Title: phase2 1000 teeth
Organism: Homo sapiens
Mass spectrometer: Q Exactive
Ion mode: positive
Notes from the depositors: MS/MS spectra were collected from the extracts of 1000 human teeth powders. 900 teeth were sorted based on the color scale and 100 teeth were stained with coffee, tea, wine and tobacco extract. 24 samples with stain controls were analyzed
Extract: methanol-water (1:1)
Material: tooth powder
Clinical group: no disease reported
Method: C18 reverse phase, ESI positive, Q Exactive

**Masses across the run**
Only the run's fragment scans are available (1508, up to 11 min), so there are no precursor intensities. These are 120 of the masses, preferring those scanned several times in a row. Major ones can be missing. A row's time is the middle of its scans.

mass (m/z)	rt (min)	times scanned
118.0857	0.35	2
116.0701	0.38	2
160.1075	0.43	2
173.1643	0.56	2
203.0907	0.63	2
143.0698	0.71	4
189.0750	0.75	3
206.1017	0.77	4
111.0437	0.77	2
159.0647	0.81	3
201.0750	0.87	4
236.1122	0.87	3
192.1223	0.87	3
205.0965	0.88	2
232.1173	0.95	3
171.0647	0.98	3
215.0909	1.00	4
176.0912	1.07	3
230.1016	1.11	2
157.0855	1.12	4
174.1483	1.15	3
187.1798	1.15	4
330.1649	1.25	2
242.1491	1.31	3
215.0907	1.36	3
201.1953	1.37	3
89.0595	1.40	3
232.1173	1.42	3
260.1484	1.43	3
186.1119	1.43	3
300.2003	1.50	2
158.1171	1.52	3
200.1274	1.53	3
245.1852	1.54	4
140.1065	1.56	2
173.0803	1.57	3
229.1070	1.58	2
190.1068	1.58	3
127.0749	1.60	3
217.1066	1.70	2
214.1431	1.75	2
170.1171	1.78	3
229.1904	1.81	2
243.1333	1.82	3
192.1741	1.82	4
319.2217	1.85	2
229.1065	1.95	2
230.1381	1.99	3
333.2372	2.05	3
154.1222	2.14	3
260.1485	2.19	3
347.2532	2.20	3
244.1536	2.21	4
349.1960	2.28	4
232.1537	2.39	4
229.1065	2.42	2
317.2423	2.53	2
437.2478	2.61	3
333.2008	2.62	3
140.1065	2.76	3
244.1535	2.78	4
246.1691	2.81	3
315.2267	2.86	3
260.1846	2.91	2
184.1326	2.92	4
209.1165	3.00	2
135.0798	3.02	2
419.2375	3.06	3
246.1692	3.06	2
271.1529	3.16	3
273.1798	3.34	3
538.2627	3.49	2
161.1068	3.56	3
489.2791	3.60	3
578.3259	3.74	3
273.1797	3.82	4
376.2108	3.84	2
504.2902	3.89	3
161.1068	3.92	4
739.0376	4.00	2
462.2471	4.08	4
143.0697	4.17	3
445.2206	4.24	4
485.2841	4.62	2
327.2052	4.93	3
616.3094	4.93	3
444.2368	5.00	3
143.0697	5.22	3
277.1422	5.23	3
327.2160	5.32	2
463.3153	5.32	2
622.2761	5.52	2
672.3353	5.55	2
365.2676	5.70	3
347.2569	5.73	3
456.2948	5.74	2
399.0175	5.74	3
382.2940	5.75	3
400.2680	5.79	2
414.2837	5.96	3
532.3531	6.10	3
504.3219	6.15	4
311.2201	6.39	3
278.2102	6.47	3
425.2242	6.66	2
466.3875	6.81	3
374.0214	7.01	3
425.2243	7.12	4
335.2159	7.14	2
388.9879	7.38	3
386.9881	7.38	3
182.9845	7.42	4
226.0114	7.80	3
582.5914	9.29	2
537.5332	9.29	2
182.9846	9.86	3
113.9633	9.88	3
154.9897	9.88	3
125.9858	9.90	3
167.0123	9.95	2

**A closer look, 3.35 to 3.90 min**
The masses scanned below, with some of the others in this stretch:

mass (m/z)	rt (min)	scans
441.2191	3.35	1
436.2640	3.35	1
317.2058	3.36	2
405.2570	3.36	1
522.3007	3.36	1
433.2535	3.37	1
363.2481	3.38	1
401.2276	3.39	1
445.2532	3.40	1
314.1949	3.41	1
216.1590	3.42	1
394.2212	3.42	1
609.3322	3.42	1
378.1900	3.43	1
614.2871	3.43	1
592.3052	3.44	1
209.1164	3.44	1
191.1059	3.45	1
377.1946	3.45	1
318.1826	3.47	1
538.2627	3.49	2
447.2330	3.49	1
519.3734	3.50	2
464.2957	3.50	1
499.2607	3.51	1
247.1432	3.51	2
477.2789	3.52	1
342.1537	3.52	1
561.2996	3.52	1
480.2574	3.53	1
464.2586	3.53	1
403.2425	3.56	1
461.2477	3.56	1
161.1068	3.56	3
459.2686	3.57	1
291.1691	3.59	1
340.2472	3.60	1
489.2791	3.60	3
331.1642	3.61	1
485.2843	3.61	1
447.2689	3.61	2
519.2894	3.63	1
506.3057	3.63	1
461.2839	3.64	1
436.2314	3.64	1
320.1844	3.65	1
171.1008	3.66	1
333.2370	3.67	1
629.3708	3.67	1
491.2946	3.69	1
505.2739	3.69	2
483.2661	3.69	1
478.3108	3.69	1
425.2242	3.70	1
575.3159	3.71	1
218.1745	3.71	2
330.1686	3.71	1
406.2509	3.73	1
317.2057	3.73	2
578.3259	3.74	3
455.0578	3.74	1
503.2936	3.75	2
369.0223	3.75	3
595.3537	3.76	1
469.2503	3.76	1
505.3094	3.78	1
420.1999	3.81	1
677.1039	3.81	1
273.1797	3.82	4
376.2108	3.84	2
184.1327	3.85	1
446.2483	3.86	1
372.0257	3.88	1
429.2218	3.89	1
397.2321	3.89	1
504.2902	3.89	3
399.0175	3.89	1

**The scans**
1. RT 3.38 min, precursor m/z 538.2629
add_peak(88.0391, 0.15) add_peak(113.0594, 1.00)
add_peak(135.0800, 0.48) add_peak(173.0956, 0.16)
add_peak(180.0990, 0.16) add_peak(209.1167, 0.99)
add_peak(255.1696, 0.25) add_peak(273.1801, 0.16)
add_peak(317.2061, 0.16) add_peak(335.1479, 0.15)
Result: Fragment formulas: 209.1167 C12H17O3+, 173.0956 C12H13O+, 135.0800 C9H11O+, 113.0594 C6H9O2+. Ion formula probably C27H40NO10+.

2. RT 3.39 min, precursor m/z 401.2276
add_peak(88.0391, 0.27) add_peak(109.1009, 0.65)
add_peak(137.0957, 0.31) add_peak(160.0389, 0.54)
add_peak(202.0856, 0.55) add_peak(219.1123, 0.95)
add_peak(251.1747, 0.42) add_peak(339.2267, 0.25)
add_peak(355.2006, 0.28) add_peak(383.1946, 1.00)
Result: Ion formula probably C19H33N2O7+. This ion alone may not settle the call.

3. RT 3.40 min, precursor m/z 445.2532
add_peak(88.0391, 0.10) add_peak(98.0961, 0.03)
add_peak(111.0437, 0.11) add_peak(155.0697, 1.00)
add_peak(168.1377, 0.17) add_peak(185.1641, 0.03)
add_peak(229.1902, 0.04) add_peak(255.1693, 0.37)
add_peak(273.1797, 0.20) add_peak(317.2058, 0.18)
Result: Ion formula probably C21H37N2O8+. This ion alone may not settle the call.

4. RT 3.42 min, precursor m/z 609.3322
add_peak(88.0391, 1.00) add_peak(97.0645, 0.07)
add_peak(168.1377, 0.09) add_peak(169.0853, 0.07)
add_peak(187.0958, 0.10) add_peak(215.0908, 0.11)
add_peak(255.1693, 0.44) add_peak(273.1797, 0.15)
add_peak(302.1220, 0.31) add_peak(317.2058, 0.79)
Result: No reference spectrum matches. Tentative formulas, best first: C26H49N4O12+ 0.15. Small ions: 168.1377 C10H18NO+, 97.0645 C6H9O+, 88.0391 C3H6NO2+.

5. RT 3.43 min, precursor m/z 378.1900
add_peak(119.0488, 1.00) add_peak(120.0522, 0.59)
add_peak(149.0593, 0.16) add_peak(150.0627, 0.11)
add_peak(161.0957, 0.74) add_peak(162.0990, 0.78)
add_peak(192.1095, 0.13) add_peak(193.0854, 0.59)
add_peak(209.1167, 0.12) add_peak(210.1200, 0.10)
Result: Likely formula C20H24O6 ([M+NH4]+, ion C20H28NO6+). Class: Benzene and substituted derivatives. A better scan would help confirm this.
Chance of each structure for C20H24O6 [M+NH4]+: CC(C)(c1ccc(OCC(=O)O)cc1)c1ccc(OCC(O)CO)cc1 (in silico) (17%); something else (83%)

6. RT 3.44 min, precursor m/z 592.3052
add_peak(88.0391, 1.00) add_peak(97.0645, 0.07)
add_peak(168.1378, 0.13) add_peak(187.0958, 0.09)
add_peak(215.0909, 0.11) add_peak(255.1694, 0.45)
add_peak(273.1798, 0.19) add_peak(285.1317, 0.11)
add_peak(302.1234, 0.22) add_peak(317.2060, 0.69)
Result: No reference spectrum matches. Tentative formulas, best first: C26H46N3O12+ 0.78. Top candidate: [M+H]+ of C26H45N3O12. If C26H46N3O12+: assigned product ions: 317.2060 C15H29N2O5+, 302.1234 C13H20NO7+, 273.1798 C13H25N2O4+, 255.1694 C13H23N2O3+, 168.1378 C10H18NO+, 88.0391 C3H6NO2+.

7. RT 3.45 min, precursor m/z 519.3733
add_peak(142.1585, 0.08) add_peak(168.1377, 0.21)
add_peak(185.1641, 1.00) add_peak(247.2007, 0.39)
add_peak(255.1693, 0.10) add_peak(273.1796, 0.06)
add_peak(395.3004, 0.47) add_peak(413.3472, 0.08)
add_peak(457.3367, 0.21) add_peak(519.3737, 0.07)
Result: Fragments: 457.3367 C23H45N4O5+, 395.3004 C20H43O7+, 255.1693 C13H23N2O3+, 247.2007 C12H27N2O3+, 185.1641 C10H21N2O+, 168.1377 C10H18NO+. Likely formula C25H50N4O7 ([M+H]+, ion C25H51N4O7+). Class: Carboxylic acids and derivatives.
Chance of each structure for C25H50N4O7 [M+H]+: O=C(NCCCCCCCCCNC(=O)OCCO)NCCCCCCCCCNC(=O)OCCO (in silico) (20%); something else (80%)

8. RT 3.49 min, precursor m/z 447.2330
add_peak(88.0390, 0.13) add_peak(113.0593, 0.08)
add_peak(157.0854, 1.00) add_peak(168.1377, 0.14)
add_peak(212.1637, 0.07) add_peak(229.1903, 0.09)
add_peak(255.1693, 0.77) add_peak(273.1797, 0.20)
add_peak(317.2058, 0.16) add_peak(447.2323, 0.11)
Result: Ion formula probably C20H35N2O9+. This ion alone may not settle the call.

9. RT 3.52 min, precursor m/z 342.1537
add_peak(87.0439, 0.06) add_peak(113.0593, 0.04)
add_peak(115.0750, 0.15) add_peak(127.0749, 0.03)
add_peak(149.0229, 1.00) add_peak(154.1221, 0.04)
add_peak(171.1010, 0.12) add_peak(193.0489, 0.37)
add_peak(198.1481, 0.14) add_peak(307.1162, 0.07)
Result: Fragment formulas: 193.0489 C10H9O4+, 149.0229 C8H5O3+, 115.0750 C6H11O2+. Likely formula C16H20O7 ([M+NH4]+, ion C16H24NO7+).
Chance of each structure for C16H20O7 [M+NH4]+: O=C1OCCOCCOCCOCCOC(=O)c2cccc1c2 (35%); C=COCCOCCOCCOC(=O)c1ccccc1C(=O)O (in silico) (3%); something else (62%)

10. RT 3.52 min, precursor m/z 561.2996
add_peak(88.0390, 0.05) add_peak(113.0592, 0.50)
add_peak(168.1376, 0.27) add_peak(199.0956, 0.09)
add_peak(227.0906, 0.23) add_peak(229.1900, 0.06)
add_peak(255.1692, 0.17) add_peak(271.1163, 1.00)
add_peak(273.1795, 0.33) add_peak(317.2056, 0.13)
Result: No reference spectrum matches. Tentative formulas, best first: C26H45N2O11+ 0.84. Top candidate: [M+H]+ of C26H44N2O11. If C26H45N2O11+: assigned product ions: 273.1795 C13H25N2O4+, 271.1163 C13H19O6+, 168.1376 C10H18NO+, 113.0592 C6H9O2+.

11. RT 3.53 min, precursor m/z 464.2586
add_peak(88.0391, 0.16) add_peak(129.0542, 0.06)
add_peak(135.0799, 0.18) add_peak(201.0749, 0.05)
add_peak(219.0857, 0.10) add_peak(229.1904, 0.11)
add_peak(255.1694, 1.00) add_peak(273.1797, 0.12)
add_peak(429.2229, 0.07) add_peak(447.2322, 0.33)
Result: Ion formula probably C20H38N3O9+. This ion alone may not settle the call.

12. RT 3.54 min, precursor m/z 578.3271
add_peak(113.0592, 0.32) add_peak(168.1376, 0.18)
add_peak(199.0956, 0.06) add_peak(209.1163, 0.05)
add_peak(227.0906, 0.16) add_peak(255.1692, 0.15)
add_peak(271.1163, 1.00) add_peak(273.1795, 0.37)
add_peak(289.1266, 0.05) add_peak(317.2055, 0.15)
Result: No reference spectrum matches. No formula scored well. Small ions: 168.1376 C10H18NO+, 113.0592 C6H9O2+.

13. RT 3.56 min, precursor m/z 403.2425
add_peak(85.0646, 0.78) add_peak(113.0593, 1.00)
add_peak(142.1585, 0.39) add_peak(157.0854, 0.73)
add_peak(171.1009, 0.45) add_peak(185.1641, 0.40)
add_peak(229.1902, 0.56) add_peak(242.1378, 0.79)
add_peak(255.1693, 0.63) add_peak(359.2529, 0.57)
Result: Assigned ions: 242.1378 C12H20NO4+, 113.0593 C6H9O2+, 85.0646 C5H9O+. Likely formula C19H34N2O7 ([M+H]+, ion C19H35N2O7+).

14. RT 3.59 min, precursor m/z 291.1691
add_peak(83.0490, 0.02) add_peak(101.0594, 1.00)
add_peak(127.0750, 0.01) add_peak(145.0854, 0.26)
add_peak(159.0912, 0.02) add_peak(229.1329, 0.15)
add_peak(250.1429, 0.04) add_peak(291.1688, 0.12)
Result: Assigned product ions: 229.1329 C14H17N2O+, 145.0854 C7H13O3+, 101.0594 C5H9O2+. Likely formula C16H22N2O3 ([M+H]+, ion C16H23N2O3+).

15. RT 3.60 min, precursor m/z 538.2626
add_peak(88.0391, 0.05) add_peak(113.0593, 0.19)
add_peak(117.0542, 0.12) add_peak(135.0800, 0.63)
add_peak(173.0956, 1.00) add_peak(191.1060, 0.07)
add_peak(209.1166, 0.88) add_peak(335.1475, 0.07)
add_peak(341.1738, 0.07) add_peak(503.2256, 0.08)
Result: Peaks explained: 209.1166 C12H17O3+, 173.0956 C12H13O+. Likely formula C27H36O10 ([M+NH4]+, ion C27H40NO10+).

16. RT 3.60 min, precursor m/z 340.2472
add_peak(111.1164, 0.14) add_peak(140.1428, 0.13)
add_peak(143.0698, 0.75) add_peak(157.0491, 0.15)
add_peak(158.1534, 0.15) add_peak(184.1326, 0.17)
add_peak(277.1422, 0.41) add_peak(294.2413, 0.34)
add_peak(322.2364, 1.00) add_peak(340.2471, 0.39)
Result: Assigned product ions: 322.2364 C19H32NO3+, 294.2413 C18H32NO2+, 184.1326 C10H18NO2+, 158.1534 C9H20NO+, 157.0491 C7H9O4+, 143.0698 C7H11O3+. Likely formula C19H33NO4 ([M+H]+, ion C19H34NO4+).

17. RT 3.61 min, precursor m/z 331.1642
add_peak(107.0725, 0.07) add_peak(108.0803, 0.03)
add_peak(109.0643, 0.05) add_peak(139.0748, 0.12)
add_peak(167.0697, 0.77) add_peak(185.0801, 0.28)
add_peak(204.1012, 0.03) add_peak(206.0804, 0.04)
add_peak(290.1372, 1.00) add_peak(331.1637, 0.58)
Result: Assigned ions: 290.1372 C16H20NO4+, 185.0801 C9H13O4+, 167.0697 C9H11O3+. The ion is C18H23N2O4+.

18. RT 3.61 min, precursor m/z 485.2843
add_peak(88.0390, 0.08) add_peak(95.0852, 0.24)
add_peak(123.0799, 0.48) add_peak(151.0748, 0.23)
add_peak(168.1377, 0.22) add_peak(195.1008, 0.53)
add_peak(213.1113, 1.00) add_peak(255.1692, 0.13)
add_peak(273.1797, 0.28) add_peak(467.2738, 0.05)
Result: Fragment formulas: 213.1113 C11H17O4+, 195.1008 C11H15O3+, 123.0799 C8H11O+. Ion formula probably C24H41N2O8+.

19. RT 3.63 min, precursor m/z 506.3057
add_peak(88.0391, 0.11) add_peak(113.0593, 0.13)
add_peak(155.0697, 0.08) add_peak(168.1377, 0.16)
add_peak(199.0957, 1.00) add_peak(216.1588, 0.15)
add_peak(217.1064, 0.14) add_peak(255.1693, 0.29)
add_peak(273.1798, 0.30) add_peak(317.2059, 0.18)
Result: Ion formula probably C23H44N3O9+. This ion alone may not settle the call.

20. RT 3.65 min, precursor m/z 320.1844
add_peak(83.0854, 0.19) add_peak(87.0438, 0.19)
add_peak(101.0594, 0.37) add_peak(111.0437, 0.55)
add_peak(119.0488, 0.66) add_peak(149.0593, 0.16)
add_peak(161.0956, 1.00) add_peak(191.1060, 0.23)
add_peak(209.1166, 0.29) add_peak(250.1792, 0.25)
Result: Peaks explained: 161.0956 C11H13O+, 119.0488 C8H7O+. The ion is C18H26NO4+.

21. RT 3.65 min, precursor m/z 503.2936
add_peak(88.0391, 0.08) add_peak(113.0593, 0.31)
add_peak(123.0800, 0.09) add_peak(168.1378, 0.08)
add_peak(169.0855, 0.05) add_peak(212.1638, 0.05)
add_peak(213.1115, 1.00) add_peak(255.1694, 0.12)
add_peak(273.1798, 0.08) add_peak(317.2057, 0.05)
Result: Ion formula probably C24H43N2O9+. This ion alone may not settle the call.

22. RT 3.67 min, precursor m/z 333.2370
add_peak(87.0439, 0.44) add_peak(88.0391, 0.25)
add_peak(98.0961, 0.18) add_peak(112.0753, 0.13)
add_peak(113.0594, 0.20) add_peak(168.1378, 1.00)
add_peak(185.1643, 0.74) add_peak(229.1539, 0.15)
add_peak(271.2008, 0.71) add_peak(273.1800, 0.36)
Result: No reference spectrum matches. Tentative formulas, best first: C16H33N2O5+ 0.51. Top candidate: [M+H]+ of C16H32N2O5. If C16H33N2O5+: fragment formulas: 271.2008 C14H27N2O3+, 185.1643 C10H21N2O+, 168.1378 C10H18NO+.

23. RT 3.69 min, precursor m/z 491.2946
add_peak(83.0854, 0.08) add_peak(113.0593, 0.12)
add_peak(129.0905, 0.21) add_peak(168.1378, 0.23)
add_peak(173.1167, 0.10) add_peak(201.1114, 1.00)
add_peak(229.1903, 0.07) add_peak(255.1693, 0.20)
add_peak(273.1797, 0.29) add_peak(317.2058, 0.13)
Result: Ion formula probably C23H43N2O9+. This ion alone may not settle the call.

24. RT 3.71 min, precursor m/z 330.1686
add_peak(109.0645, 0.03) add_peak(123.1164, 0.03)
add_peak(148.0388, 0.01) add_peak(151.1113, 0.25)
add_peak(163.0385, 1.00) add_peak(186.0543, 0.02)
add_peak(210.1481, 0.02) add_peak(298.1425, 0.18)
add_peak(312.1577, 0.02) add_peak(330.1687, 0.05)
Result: Fragments: 298.1425 C18H20NO3+, 163.0385 C9H7O3+, 151.1113 C10H15O+. The ion is C19H24NO4+.

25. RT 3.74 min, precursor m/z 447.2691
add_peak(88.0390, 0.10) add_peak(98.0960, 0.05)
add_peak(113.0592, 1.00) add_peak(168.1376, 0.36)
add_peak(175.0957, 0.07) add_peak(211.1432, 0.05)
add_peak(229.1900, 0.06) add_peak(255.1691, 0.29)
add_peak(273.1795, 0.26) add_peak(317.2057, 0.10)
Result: Assigned product ions: 255.1691 C13H23N2O3+, 168.1376 C10H18NO+, 113.0592 C6H9O2+. Ion formula probably C21H39N2O8+.

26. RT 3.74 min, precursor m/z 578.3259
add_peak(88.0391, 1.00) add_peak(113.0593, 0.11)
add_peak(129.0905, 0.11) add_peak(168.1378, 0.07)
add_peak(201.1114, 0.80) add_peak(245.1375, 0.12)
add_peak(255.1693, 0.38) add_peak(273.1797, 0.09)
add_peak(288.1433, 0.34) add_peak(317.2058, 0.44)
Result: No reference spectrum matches. Tentative formulas, best first: C26H48N3O11+ 0.15. Small ions: 168.1378 C10H18NO+, 129.0905 C7H13O2+, 113.0593 C6H9O2+, 88.0391 C3H6NO2+.

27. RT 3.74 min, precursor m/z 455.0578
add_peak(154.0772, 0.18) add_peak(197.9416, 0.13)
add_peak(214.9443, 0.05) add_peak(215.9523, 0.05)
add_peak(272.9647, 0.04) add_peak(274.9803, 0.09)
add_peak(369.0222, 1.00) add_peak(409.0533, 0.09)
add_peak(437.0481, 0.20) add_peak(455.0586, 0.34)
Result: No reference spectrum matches. Tentative formulas, best first: C20H21Cl2N2O4S+ 0.30; C22H20BrN2O4+ 0.13. Precursor loses H2O to 437.0481.

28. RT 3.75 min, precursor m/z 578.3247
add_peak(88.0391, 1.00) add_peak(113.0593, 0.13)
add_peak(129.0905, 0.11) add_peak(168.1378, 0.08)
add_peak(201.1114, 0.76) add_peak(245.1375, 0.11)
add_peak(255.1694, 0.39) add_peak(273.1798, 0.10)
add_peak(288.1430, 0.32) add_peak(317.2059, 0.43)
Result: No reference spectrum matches. Tentative formulas, best first: C30H48N3O6S+ 0.08. Small ions: 168.1378 C10H18NO+, 129.0905 C7H13O2+, 113.0593 C6H9O2+, 88.0391 C3H6NO2+.

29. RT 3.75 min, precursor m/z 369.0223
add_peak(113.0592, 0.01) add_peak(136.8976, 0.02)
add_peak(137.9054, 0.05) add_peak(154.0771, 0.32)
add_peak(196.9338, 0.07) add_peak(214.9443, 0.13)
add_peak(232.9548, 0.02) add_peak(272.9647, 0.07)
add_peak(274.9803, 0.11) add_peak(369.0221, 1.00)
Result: Likely inorganic or metal-containing ion.

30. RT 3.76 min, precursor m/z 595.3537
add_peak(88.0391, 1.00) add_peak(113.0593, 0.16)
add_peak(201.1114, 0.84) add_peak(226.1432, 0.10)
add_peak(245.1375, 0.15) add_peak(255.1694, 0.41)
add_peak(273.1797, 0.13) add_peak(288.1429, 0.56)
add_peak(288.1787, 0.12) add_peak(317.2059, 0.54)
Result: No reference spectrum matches. Tentative formulas, best first: C29H52N2NaO9+ 0.24. Small ions: 113.0593 C6H9O2+, 88.0391 C3H6NO2+.

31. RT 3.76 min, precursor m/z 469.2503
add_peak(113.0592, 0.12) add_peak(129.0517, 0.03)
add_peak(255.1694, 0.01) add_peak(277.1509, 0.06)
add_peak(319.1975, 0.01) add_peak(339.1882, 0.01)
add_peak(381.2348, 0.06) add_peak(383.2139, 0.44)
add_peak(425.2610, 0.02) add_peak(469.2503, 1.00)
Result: Peaks explained: 383.2139 C17H32N2NaO6+, 381.2348 C18H34N2NaO5+, 277.1509 C13H22N2NaO3+, 113.0592 C6H9O2+. Likely formula C21H38N2O8 ([M+Na]+, ion C21H38N2NaO8+). Class: Carboxylic acids and derivatives.

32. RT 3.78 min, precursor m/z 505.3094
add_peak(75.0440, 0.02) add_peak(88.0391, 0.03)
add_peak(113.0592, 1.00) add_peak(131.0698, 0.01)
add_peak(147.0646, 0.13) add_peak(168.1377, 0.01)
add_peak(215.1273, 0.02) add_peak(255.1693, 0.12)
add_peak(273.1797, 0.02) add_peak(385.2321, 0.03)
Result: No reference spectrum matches. Tentative formulas, best first: C24H45N2O9+ 0.37. Small ions: 147.0646 C6H11O4+, 113.0592 C6H9O2+.

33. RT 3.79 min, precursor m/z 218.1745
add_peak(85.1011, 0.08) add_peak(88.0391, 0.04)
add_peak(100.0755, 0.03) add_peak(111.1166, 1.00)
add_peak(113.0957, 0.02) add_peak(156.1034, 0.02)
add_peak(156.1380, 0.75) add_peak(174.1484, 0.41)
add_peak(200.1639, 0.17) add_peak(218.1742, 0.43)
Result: Ion formula probably C11H24NO3+. A better scan would help confirm this.

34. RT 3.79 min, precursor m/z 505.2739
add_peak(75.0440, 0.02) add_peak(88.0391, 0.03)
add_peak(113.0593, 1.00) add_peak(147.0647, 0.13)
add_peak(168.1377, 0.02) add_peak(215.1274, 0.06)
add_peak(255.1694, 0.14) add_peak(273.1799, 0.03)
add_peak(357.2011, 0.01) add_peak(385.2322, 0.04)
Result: Fragment formulas: 255.1694 C13H23N2O3+, 113.0593 C6H9O2+. Likely formula C23H40N2O10 ([M+H]+, ion C23H41N2O10+).

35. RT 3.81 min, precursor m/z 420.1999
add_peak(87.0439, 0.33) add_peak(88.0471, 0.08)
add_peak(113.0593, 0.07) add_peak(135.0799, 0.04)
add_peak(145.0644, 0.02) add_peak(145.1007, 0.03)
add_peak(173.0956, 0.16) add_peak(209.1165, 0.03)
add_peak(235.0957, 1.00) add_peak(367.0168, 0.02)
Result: Peaks explained: 235.0957 C13H15O4+, 87.0439 C4H7O2+. Likely formula C22H26O7 ([M+NH4]+, ion C22H30NO7+). Class: Benzene and substituted derivatives.
Chance of each structure for C22H26O7 [M+NH4]+: CC(C)(c1ccc(OCC(O)CO)cc1)c1ccc(OCC2COC(=O)O2)cc1 (in silico) (21%); something else (79%)

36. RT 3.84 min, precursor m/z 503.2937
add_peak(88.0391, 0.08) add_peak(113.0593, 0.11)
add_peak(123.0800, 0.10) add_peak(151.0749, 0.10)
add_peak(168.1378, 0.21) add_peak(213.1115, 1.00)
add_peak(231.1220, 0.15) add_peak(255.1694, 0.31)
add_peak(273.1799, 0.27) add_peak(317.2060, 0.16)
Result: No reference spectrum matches. Tentative formulas, best first: C24H43N2O9+ 0.62. Top candidate: [M+H]+ of C24H42N2O9. If C24H43N2O9+: assigned product ions: 255.1694 C13H23N2O3+, 213.1115 C11H17O4+.

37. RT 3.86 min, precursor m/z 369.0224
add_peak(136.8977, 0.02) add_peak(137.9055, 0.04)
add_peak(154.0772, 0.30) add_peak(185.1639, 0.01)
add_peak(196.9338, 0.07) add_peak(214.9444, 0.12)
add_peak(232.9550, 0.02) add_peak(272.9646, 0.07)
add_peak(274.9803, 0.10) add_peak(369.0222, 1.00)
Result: Likely inorganic or metal-containing ion.

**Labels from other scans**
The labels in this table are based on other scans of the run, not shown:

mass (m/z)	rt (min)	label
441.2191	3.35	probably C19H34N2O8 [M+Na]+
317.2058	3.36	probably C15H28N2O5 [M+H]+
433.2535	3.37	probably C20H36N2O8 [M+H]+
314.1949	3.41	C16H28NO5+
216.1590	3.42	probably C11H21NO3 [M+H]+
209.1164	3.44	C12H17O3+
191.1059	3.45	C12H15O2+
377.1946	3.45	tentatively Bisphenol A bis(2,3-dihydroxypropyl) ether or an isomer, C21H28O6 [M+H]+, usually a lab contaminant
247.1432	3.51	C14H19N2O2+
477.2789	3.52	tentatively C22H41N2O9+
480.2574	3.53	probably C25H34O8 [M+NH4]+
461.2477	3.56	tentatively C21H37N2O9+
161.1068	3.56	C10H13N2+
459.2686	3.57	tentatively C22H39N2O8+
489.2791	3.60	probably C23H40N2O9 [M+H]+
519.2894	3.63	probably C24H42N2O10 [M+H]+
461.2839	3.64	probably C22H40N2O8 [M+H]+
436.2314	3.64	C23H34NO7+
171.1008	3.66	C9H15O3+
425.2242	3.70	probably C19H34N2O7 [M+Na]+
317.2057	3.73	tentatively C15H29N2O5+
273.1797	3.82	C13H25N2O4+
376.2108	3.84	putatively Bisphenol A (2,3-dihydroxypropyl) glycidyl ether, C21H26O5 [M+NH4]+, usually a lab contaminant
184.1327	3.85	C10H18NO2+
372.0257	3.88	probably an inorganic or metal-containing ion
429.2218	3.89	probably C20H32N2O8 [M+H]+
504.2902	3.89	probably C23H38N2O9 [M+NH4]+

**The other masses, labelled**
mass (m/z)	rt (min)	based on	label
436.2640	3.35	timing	probably [M+NH4]+ of the molecule that gives 441.2191 (C19H34N2O8)
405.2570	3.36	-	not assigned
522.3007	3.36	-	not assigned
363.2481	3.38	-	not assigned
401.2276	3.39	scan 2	tentatively C19H33N2O7+
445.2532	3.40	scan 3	tentatively C21H37N2O8+
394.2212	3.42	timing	probably [M+NH4]+ of the molecule that gives 377.1946 (tentatively Bisphenol A bis(2,3-dihydroxypropyl) ether or an isomer), usually a lab contaminant
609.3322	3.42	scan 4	not assigned
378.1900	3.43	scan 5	probably C20H24O6 [M+NH4]+
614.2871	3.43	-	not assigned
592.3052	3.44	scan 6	not assigned
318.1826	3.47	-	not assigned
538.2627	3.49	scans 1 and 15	probably C27H36O10 [M+NH4]+
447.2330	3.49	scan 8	tentatively C20H35N2O9+
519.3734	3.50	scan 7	probably C25H50N4O7 [M+H]+
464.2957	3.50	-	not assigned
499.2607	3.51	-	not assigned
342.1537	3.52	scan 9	probably C16H20O7 [M+NH4]+
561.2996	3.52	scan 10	not assigned
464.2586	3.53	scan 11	tentatively C20H38N3O9+
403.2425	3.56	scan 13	probably C19H34N2O7 [M+H]+
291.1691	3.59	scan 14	probably C16H22N2O3 [M+H]+
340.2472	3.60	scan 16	probably C19H33NO4 [M+H]+
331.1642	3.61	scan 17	C18H23N2O4+
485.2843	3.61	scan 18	tentatively C24H41N2O8+
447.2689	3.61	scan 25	tentatively C21H39N2O8+
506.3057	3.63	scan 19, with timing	probably [M+NH4]+ of the molecule that gives 489.2791 (C23H40N2O9)
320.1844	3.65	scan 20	C18H26NO4+
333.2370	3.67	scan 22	not assigned
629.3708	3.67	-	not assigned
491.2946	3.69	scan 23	tentatively C23H43N2O9+
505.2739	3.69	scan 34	probably C23H40N2O10 [M+H]+
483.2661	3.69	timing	probably [M+Na]+ of the molecule that gives 461.2839 (C22H40N2O8)
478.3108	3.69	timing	probably [M+NH4]+ of the molecule that gives 461.2839 (C22H40N2O8)
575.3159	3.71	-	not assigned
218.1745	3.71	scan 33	tentatively C11H24NO3+
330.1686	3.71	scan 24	C19H24NO4+
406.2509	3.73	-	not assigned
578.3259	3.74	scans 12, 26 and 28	not assigned
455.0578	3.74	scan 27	not assigned
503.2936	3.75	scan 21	tentatively C24H43N2O9+
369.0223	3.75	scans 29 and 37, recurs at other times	probably an inorganic or metal-containing ion (perhaps background, or a peak's tail)
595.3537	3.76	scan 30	not assigned
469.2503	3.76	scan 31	probably C21H38N2O8 [M+Na]+
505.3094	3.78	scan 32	not assigned
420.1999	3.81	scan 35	probably C22H26O7 [M+NH4]+
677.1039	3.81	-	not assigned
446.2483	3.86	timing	probably [M+NH4]+ of the molecule that gives 429.2218 (C20H32N2O8)
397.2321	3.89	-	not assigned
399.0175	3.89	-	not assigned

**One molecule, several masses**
- At 3.35 min, 2 masses probably come from one molecule, C19H34N2O8: 441.2191 [M+Na]+ and 436.2640 [M+NH4]+.
- At 3.45 min, 2 masses probably come from one molecule, tentatively Bisphenol A bis(2,3-dihydroxypropyl) ether or an isomer (C21H28O6), usually a lab contaminant: 377.1946 [M+H]+ and 394.2212 [M+NH4]+.
- At 3.60 min, 2 masses probably come from one molecule, C23H40N2O9: 489.2791 [M+H]+ and 506.3057 [M+NH4]+.
- At 3.64 min, 3 masses probably come from one molecule, C22H40N2O8: 461.2839 [M+H]+, 483.2661 [M+Na]+ and 478.3108 [M+NH4]+.
- At 3.89 min, 2 masses probably come from one molecule, C20H32N2O8: 429.2218 [M+H]+ and 446.2483 [M+NH4]+.